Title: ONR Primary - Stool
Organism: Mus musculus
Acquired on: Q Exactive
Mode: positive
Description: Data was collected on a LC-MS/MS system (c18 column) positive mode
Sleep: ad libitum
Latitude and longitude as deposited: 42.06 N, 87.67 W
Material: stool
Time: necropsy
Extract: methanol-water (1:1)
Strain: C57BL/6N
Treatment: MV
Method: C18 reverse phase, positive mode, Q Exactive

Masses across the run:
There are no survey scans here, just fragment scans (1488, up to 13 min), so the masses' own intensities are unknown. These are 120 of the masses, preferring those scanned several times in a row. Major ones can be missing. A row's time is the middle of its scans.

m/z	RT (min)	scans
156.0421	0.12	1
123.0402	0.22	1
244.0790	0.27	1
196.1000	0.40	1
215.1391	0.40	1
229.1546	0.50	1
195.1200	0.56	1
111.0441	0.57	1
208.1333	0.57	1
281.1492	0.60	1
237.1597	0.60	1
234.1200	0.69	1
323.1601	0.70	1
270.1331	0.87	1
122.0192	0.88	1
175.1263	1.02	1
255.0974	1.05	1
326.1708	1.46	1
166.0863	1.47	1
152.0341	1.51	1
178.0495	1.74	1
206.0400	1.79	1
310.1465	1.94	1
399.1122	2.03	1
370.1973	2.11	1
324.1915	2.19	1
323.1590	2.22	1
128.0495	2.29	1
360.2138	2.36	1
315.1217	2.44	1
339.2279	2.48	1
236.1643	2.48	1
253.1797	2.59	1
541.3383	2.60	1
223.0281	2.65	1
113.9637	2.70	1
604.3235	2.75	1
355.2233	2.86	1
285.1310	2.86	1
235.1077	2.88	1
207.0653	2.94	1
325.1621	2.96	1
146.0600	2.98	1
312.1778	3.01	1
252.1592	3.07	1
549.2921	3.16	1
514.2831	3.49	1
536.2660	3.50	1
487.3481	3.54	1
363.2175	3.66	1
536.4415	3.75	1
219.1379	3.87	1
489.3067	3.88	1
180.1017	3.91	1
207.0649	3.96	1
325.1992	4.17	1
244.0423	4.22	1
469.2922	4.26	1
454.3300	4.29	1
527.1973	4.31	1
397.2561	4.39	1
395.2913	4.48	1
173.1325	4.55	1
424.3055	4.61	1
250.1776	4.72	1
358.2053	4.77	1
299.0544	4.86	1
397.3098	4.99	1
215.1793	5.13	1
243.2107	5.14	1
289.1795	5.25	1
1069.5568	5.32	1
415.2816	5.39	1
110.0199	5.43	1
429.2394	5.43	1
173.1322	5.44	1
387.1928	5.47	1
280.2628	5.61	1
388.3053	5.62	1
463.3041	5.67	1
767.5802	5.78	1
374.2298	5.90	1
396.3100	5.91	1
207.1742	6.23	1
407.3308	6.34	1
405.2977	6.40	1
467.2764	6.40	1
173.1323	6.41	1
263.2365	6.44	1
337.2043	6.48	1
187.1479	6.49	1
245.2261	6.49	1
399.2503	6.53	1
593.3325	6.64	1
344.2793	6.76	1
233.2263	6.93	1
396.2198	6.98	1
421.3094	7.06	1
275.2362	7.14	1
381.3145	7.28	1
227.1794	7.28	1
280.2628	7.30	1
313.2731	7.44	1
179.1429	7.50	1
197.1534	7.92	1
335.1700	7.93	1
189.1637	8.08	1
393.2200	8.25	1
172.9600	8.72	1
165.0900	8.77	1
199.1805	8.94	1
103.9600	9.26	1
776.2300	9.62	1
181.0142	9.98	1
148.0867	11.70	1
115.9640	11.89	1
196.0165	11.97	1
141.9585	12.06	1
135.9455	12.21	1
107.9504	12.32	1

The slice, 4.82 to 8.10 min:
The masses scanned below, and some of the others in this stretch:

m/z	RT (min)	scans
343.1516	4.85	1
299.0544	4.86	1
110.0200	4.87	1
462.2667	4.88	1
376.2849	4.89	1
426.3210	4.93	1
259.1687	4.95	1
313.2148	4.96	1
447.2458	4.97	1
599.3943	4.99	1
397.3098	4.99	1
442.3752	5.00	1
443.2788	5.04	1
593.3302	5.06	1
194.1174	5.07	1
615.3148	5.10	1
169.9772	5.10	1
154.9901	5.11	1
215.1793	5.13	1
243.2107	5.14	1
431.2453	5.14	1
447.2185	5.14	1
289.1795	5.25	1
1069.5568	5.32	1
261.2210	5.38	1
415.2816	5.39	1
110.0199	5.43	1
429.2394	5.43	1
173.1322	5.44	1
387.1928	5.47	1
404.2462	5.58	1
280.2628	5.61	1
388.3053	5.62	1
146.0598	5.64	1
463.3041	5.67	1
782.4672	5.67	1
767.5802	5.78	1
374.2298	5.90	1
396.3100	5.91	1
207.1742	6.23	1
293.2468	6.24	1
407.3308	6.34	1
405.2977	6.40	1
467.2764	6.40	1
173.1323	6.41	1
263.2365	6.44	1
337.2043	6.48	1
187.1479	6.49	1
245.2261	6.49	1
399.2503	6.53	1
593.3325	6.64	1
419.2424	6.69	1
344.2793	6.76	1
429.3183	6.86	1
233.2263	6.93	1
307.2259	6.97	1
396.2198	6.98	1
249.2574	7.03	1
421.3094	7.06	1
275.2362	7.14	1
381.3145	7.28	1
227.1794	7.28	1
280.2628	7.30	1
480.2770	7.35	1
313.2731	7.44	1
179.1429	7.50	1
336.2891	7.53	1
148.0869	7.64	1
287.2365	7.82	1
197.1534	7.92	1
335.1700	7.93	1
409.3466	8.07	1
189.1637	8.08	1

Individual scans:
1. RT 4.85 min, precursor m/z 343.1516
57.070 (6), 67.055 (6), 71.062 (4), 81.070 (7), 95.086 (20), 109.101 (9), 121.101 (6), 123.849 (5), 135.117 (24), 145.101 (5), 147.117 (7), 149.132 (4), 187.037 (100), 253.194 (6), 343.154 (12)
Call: Ion C18H24NaO5+, likely [M+Na]+ of C18H24O5; structure open. Estimated probability 0.89.
Fragment ions: 57.070 = C4H9+ | 67.055 = C5H7+ | 81.070 = C6H9+ | 95.086 = C7H11+ | 109.101 = C8H13+ | 121.101 = C9H13+ | 135.117 = C10H15+ | 145.101 = C11H13+ | 147.117 = C11H15+ | 149.132 = C11H17+ | 187.037 = C9H8NaO3+ | 343.154 = precursor

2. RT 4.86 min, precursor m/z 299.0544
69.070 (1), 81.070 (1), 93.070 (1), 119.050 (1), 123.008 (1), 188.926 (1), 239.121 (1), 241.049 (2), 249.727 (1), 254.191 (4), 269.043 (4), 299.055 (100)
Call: Ion C16H11O6+, likely [M+H]+ of C16H10O6; structure open.

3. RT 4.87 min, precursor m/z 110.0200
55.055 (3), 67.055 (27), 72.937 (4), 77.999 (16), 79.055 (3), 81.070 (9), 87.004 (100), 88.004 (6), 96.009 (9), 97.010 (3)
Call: Not annotated.

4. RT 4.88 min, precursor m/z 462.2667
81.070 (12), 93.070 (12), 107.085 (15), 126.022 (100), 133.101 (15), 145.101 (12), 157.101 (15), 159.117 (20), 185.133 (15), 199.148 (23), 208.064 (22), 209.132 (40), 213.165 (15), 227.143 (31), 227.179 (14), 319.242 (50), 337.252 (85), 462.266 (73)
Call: Tentative composition C26H40NO4S+. Estimated probability 0.64.
Fragment ions: 81.070 = C6H9+ | 93.070 = C7H9+ | 107.085 = C8H11+ | 126.022 = C2H8NO3S+ | 133.101 = C10H13+ | 145.101 = C11H13+ | 157.101 = C12H13+ | 159.117 = C12H15+ | 185.133 = C14H17+ | 199.148 = C15H19+ | 208.064 = C7H14NO4S+ | 209.132 = C16H17+ | 227.143 = C16H19O+ | 227.179 = C17H23+ | 319.242 = C24H31+ | 337.252 = C24H33O+ | 462.266 = precursor

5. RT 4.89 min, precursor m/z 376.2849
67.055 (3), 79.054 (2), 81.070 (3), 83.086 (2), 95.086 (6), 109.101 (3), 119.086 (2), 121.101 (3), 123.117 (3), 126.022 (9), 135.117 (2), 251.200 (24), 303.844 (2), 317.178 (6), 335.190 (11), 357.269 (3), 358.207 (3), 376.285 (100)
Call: Tentative composition C23H38NO3+. A better scan would help confirm this. Estimated probability 0.86.
Fragment ions: 67.055 = C5H7+ | 79.054 = C6H7+ | 81.070 = C6H9+ | 83.086 = C6H11+ | 95.086 = C7H11+ | 109.101 = C8H13+ | 119.086 = C9H11+ | 121.101 = C9H13+ | 123.117 = C9H15+ | 135.117 = C10H15+ | 251.200 = C16H27O2+ | 376.285 = precursor

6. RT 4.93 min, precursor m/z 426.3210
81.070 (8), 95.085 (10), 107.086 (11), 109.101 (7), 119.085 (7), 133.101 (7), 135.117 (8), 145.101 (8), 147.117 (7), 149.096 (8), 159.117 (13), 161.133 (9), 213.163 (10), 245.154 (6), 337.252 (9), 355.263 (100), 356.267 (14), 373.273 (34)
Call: [M+NH4]+ of C24H40O5, probably Muricholic acid, CC(CCC(=O)O)C1CCC2C3C(O)C(O)C4CC(O)CCC4(C)C3CCC12C. Estimated probability 0.72. Class: Steroids and steroid derivatives.
Possible structures for C24H40O5 [M+NH4]+ (probability): Muricholic acid, CC(CCC(=O)O)C1CCC2C3C(O)C(O)C4CC(O)CCC4(C)C3CCC12C (0.72) | CC(CCC(=O)O)C1CCC2C3C(O)CC4CC(O)CCC4(C)C3C(O)CC12C (0.05) | something else (0.23)
Fragment ions: 81.070 = C6H9+ | 95.085 = C7H11+ | 107.086 = C8H11+ | 109.101 = C8H13+ | 119.085 = C9H11+ | 133.101 = C10H13+ | 135.117 = C10H15+ | 145.101 = C11H13+ | 147.117 = C11H15+ | 149.096 = C10H13O+ | 159.117 = C12H15+ | 161.133 = C12H17+ | 213.163 = C16H21+ | 337.252 = C24H33O+ | 355.263 = C24H35O2+ | 373.273 = C24H37O3+ loss of 2 H2O + NH3

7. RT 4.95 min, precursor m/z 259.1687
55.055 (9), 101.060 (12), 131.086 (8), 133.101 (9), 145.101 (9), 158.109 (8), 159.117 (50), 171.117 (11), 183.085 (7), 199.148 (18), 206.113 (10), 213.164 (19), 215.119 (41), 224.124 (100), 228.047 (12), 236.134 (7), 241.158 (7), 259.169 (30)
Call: Composition C17H23O2+; not identified further. Much of the strong signal is not assigned to this ion.

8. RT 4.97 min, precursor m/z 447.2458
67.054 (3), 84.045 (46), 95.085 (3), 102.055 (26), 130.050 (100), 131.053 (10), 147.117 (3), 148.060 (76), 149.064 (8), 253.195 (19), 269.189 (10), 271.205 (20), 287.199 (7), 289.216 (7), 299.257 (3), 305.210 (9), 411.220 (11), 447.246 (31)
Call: Fragments with one fitting formula: 148.060 C5H10NO4+, 130.050 C5H8NO3+, 102.055 C4H8NO2+, 84.045 C4H6NO+.

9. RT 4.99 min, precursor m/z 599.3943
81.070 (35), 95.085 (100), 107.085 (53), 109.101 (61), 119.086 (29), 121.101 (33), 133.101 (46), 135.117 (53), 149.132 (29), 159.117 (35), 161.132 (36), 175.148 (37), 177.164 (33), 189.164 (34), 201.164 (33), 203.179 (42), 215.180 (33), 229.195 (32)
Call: [M+H-2H2O]+ of C36H58O9; a weak lead is soyasapogenol B 3-O-beta-glucuronide, CC1(C)CC(O)C2(C)CCC3(C)C(=CCC4C5(C)CCC(OC6OC(C(=O)O)C(O)C(O)C6O)C(C)(CO)C5CCC43C)C2C1 or something close to it. Estimated probability 0.50.
Possible structures for C36H58O9 [M+H-2H2O]+ (probability): soyasapogenol B 3-O-beta-glucuronide, CC1(C)CC(O)C2(C)CCC3(C)C(=CCC4C5(C)CCC(OC6OC(C(=O)O)C(O)C(O)C6O)C(C)(CO)C5CCC43C)C2C1 (0.24) | something else (0.76)
Fragment ions: 81.070 = C6H9+ | 95.085 = C7H11+ | 107.085 = C8H11+ | 109.101 = C8H13+ | 119.086 = C9H11+ | 121.101 = C9H13+ | 133.101 = C10H13+ | 135.117 = C10H15+ | 149.132 = C11H17+ | 159.117 = C12H15+ | 161.132 = C12H17+ | 175.148 = C13H19+ | 177.164 = C13H21+ | 189.164 = C14H21+ | 201.164 = C15H21+ | 203.179 = C15H23+ | 215.180 = C16H23+ | 229.195 = C17H25+

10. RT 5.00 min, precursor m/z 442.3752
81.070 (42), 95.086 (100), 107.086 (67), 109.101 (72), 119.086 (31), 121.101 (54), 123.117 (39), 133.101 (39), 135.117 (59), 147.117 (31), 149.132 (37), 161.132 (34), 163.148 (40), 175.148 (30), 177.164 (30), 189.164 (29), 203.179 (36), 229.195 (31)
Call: Composition C30H49O2+; not identified further. Estimated probability 0.96. Class: Prenol lipids. The selected precursor is its M+1 isotope peak.

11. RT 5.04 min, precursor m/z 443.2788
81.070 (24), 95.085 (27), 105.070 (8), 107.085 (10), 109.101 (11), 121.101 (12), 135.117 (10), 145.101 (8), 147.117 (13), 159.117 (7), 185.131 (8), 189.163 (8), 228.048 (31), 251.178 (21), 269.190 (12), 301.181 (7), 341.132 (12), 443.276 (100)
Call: Composition C27H39O5+; not identified further. Estimated probability 0.92.
Fragment ions: 81.070 = C6H9+ | 95.085 = C7H11+ | 105.070 = C8H9+ | 107.085 = C8H11+ | 109.101 = C8H13+ | 121.101 = C9H13+ | 135.117 = C10H15+ | 145.101 = C11H13+ | 147.117 = C11H15+ | 159.117 = C12H15+ | 189.163 = C14H21+ | 269.190 = C19H25O+ | 301.181 = C19H25O3+ | 443.276 = precursor

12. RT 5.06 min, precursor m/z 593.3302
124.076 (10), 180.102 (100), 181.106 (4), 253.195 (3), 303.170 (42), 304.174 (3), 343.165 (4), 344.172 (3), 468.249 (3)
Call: [M+H]+ of C33H44N4O6; best candidate, uncertain: Urobilinogen, CCC1=C(C)C(Cc2[nH]c(Cc3[nH]c(CC4NC(=O)C(C)=C4CC)c(C)c3CCC(=O)O)c(CCC(=O)O)c2C)NC1=O. Estimated probability 0.70. Class: Tetrapyrroles and derivatives.
Possible structures for C33H44N4O6 [M+H]+ (probability): Urobilinogen, CCC1=C(C)C(Cc2[nH]c(Cc3[nH]c(CC4NC(=O)C(C)=C4CC)c(C)c3CCC(=O)O)c(CCC(=O)O)c2C)NC1=O (0.70) | CCC1=C(C)C(Cc2[nH]c(Cc3[nH]c(CC4NC(=O)C(CC)=C4C)c(C)c3CCC(=O)O)c(CCC(=O)O)c2C)NC1=O (0.06) | something else (0.24)
Fragment ions: 124.076 = C7H10NO+ | 180.102 = C10H14NO2+ | 303.170 = C17H23N2O3+ | 343.165 = C19H23N2O4+

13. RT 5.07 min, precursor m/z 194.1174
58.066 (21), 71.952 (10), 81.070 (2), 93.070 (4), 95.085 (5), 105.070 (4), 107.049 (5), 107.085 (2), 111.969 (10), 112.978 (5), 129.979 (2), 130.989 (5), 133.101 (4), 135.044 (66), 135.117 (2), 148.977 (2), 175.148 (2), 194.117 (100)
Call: Ion C11H16NO2+, likely [M]+ of C11H16NO2; structure open. Estimated probability 0.79.
Possible structures for C11H16NO2 [M]+ (probability): (4-carboxyphenyl)methyl-trimethylazanium, C[N+](C)(C)Cc1ccc(C(=O)O)cc1 (0.48) | (3-carboxyphenyl)methyl-trimethylazanium, C[N+](C)(C)Cc1cccc(C(=O)O)c1 (0.03) | something else (0.49)
Fragment ions: 58.066 = C3H8N+ | 93.070 = C7H9+ | 95.085 = C7H11+ loss of C4H5NO2 | 105.070 = C8H9+ loss of C3H7NO2 | 107.049 = C7H7O+ loss of C4H9NO | 133.101 = C10H13+ loss of CH3NO2 | 135.044 = C8H7O2+ loss of C3H9N | 194.117 = precursor

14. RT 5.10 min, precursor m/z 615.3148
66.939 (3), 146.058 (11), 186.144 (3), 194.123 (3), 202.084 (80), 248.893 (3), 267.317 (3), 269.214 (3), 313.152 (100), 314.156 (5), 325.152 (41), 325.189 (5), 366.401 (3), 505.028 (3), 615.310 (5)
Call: [M+Na]+ of C33H44N4O6, probably Urobilinogen, CCC1=C(C)C(Cc2[nH]c(Cc3[nH]c(CC4NC(=O)C(C)=C4CC)c(C)c3CCC(=O)O)c(CCC(=O)O)c2C)NC1=O. Estimated probability 0.73. Class: Tetrapyrroles and derivatives.
Possible structures for C33H44N4O6 [M+Na]+ (probability): Urobilinogen, CCC1=C(C)C(Cc2[nH]c(Cc3[nH]c(CC4NC(=O)C(C)=C4CC)c(C)c3CCC(=O)O)c(CCC(=O)O)c2C)NC1=O (0.73) | CCC1=C(C)C(Cc2[nH]c(Cc3[nH]c(CC4NC(=O)C(CC)=C4C)c(C)c3CCC(=O)O)c(CCC(=O)O)c2C)NC1=O (0.08) | something else (0.19)
Fragment ions: 146.058 = C7H9NNaO+ | 202.084 = C10H13NNaO2+ | 325.152 = C17H22N2NaO3+ | 325.189 = C18H26N2NaO2+ | 615.310 = precursor

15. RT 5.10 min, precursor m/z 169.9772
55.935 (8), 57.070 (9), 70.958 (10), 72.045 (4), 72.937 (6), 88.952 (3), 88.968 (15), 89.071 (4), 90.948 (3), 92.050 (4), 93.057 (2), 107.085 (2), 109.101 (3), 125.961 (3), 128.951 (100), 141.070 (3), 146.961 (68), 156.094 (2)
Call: Likely inorganic or metal-containing ion. Estimated probability 0.80.

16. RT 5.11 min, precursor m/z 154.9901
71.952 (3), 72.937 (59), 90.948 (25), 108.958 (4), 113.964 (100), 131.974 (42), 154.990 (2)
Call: Likely inorganic or metal-containing ion. Estimated probability 0.80.

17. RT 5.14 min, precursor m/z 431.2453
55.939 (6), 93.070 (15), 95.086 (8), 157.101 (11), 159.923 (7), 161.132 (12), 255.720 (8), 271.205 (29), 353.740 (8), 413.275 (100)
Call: Fragments with one fitting formula: 161.132 C12H17+, 157.101 C12H13+, 95.086 C7H11+, 93.070 C7H9+.

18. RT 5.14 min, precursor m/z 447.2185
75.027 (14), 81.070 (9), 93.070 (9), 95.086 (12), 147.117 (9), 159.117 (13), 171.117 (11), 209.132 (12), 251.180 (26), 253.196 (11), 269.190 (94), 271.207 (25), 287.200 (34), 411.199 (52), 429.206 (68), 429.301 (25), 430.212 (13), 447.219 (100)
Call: Losses from the precursor: 2 H2O to 411.199. Fragments with one fitting formula: 171.117 C13H15+, 159.117 C12H15+, 147.117 C11H15+, 95.086 C7H11+, 93.070 C7H9+, 81.070 C6H9+.

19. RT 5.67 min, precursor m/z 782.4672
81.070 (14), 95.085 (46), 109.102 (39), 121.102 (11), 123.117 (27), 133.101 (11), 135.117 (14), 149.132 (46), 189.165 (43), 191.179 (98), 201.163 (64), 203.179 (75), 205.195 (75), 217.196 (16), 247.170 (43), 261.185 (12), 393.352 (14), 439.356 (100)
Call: Ion C41H68NO13+, likely [M+NH4]+ of C41H64O13; structure open. Estimated probability 1.00. Class: Prenol lipids.
Possible structures for C41H64O13 [M+NH4]+ (probability): Narcissiflorine, CC1(C)CCC2(C(=O)O)CCC3(C)C(=CCC4C5(C)CCC(OC6OC(C(=O)O)C(OC7OC(CO)C(O)C7O)C(O)C6O)C(C)(C)C5CCC43C)C2C1 (0.16) | Momordin Ic, CC1(C)CCC2(C(=O)O)CCC3(C)C(=CCC4C5(C)CCC(OC6OC(C(=O)O)C(O)C(OC7OCC(O)C(O)C7O)C6O)C(C)(C)C5CCC43C)C2C1 (0.11) | something else (0.73)
Fragment ions: 81.070 = C6H9+ | 95.085 = C7H11+ | 109.102 = C8H13+ | 121.102 = C9H13+ | 123.117 = C9H15+ | 133.101 = C10H13+ | 135.117 = C10H15+ | 149.132 = C11H17+ | 191.179 = C14H23+ | 201.163 = C15H21+ | 203.179 = C15H23+ | 205.195 = C15H25+ | 217.196 = C16H25+ | 247.170 = C16H23O2+ | 261.185 = C17H25O2+ | 393.352 = C29H45+ | 439.356 = C30H47O2+

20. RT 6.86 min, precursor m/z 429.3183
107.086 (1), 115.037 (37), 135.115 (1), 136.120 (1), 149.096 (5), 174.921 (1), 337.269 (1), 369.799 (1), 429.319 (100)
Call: Ion C22H46NaO6+, likely [M+Na]+ of C22H46O6; structure open. Estimated probability 0.96.
Fragment ions: 115.037 = C3H8NaO3+ | 149.096 = C10H13O+ | 429.319 = precursor

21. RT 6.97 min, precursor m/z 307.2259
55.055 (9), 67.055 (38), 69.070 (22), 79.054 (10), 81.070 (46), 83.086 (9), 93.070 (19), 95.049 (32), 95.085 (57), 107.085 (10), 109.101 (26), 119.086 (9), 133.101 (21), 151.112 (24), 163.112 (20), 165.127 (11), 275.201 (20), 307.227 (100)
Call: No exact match. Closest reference: FA 18:3 methyl ester ([M+H]+ 293.2475), shifted by +13.9793 (+O -H2). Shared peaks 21, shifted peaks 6. Likely C19H30O3, observed as [M+H]+. Probably CH2 oxidized to a carbonyl; the site is not known. The formula is firmer than the structure.
Fragment ions: 55.055 = C4H7+ | 67.055 = C5H7+ | 69.070 = C5H9+ | 79.054 = C6H7+ | 81.070 = C6H9+ | 83.086 = C6H11+ | 93.070 = C7H9+ | 95.049 = C6H7O+ | 95.085 = C7H11+ | 107.085 = C8H11+ | 109.101 = C8H13+ | 119.086 = C9H11+ | 133.101 = C10H13+ | 151.112 = C10H15O+ | 163.112 = C11H15O+ | 275.201 = C18H27O2+ loss of CH4O | 307.227 = precursor

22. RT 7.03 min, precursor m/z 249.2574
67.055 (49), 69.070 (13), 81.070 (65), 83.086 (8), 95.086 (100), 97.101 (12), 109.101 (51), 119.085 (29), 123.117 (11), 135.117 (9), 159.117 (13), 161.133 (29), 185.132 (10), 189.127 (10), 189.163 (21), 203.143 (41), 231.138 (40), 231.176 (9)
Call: Composition C18H33+; not identified further. Estimated probability 1.00.
Fragment ions: 67.055 = C5H7+ | 69.070 = C5H9+ | 81.070 = C6H9+ | 83.086 = C6H11+ | 95.086 = C7H11+ | 97.101 = C7H13+ | 109.101 = C8H13+ | 123.117 = C9H15+ | 135.117 = C10H15+

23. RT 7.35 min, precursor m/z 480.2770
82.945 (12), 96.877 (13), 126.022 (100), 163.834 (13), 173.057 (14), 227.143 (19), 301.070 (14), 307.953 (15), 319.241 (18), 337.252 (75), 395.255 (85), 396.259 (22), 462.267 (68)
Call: Composition C26H42NO5S+; not identified further. Estimated probability 0.99. Class: Steroids and steroid derivatives.
Fragment ions: 126.022 = C2H8NO3S+ | 227.143 = C16H19O+ | 319.241 = C24H31+ | 337.252 = C24H33O+ | 462.267 = C26H40NO4S+ loss of H2O

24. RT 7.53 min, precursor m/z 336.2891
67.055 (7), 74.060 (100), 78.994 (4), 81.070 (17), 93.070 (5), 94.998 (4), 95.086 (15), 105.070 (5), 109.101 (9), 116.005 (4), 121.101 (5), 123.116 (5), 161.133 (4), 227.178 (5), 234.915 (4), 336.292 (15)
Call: Ion C21H38NO2+, likely [M+H]+ of C21H37NO2; structure open. Estimated probability 0.80.
Possible structures for C21H37NO2 [M+H]+ (probability): CCCCCC=CCC=CCCCCCCCC(=O)NC1CC1O (in silico) (0.09) | CCCCCC=CCC=CCCCCCCCC(=O)NCC(C)=O (in silico) (0.06) | something else (0.85)
Fragment ions: 67.055 = C5H7+ | 74.060 = C3H8NO+ | 81.070 = C6H9+ | 93.070 = C7H9+ | 95.086 = C7H11+ | 105.070 = C8H9+ | 109.101 = C8H13+ | 121.101 = C9H13+ | 123.116 = C9H15+ | 161.133 = C12H17+ | 336.292 = precursor

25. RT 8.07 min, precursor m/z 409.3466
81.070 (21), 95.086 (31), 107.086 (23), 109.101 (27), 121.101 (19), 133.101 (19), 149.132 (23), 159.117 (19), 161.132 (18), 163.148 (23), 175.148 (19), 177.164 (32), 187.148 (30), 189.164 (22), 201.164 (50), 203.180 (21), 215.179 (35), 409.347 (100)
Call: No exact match. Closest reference: methyl betulonate, C=C(C)C1CCC2(C(=O)OC)CCC3(C)C(CCC4C5(C)CCC(=O)C(C)(C)C5CCC43C)C12 ([M+H-H2O]+ 451.3571), shifted by -42.0106 (-C2H2O). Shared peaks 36, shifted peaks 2. Ion formula C29H45O+. Treat the relationship as a lead only.
Fragment ions: 81.070 = C6H9+ | 95.086 = C7H11+ | 107.086 = C8H11+ | 109.101 = C8H13+ | 121.101 = C9H13+ | 133.101 = C10H13+ | 149.132 = C11H17+ | 159.117 = C12H15+ | 161.132 = C12H17+ | 163.148 = C12H19+ | 175.148 = C13H19+ | 177.164 = C13H21+ | 187.148 = C14H19+ | 189.164 = C14H21+ | 201.164 = C15H21+ | 203.180 = C15H23+ | 215.179 = C16H23+ | 409.347 = precursor

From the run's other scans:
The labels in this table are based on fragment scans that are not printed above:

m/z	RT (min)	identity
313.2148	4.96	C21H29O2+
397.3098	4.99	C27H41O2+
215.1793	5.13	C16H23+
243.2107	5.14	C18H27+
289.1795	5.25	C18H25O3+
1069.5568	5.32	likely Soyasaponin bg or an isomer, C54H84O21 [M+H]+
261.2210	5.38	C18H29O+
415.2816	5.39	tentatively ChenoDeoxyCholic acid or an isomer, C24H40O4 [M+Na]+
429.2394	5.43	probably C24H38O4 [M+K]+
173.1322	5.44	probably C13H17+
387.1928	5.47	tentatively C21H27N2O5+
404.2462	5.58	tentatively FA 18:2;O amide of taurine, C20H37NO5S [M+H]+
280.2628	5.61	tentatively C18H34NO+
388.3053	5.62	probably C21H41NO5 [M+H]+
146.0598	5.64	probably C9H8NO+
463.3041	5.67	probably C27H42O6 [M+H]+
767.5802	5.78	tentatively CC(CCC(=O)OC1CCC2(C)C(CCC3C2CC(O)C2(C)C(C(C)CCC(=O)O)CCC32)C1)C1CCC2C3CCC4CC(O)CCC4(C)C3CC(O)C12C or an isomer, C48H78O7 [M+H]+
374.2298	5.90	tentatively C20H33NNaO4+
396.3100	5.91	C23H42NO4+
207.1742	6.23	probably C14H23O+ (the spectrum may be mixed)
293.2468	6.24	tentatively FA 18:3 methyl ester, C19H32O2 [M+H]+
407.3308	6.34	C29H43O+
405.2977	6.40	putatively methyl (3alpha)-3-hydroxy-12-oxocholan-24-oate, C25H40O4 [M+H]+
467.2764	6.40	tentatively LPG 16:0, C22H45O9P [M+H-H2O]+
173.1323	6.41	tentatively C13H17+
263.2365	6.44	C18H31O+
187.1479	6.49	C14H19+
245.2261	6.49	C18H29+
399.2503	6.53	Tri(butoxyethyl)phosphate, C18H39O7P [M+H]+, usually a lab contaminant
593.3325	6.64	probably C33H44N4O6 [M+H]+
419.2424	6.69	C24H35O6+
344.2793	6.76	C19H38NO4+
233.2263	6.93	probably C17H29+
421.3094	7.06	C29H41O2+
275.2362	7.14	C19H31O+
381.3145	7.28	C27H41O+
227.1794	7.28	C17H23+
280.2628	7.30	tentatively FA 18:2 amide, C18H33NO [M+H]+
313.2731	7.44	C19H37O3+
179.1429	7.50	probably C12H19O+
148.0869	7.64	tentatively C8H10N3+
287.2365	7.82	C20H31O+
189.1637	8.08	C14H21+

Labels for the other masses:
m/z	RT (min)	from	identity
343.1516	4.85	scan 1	probably C18H24O5 [M+Na]+
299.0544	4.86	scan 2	probably C16H10O6 [M+H]+
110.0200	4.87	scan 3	unlabelled
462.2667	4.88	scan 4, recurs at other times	tentatively C26H40NO4S+ (perhaps background, or a peak's tail)
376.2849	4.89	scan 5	tentatively C23H38NO3+
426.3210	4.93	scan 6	likely Muricholic acid, C24H40O5 [M+NH4]+
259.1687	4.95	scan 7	probably C17H23O2+ (the spectrum may be mixed)
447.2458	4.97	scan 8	unlabelled
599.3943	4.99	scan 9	tentatively soyasapogenol B 3-O-beta-glucuronide or an isomer, C36H58O9 [M+H-2H2O]+
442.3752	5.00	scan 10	perhaps an isotope peak of C30H49O2+
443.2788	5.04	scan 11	C27H39O5+
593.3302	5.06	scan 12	tentatively Urobilinogen, C33H44N4O6 [M+H]+
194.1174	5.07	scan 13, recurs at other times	probably C11H16NO2 [M]+ (perhaps background, or a peak's tail)
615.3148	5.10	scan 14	likely Urobilinogen, C33H44N4O6 [M+Na]+
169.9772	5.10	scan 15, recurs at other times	probably an inorganic or metal-containing ion (perhaps background, or a peak's tail)
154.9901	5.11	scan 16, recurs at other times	probably an inorganic or metal-containing ion (perhaps background, or a peak's tail)
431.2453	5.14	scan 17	unlabelled
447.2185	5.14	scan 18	unlabelled
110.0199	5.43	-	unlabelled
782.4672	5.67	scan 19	probably C41H64O13 [M+NH4]+
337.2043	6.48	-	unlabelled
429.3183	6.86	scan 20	probably C22H46O6 [M+Na]+
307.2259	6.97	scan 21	probably C19H30O3 [M+H]+
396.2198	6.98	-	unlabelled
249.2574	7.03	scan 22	C18H33+
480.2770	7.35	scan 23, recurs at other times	C26H42NO5S+ (perhaps background, or a peak's tail)
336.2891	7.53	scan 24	probably C21H37NO2 [M+H]+
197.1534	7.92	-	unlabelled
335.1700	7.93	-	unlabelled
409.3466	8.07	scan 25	C29H45O+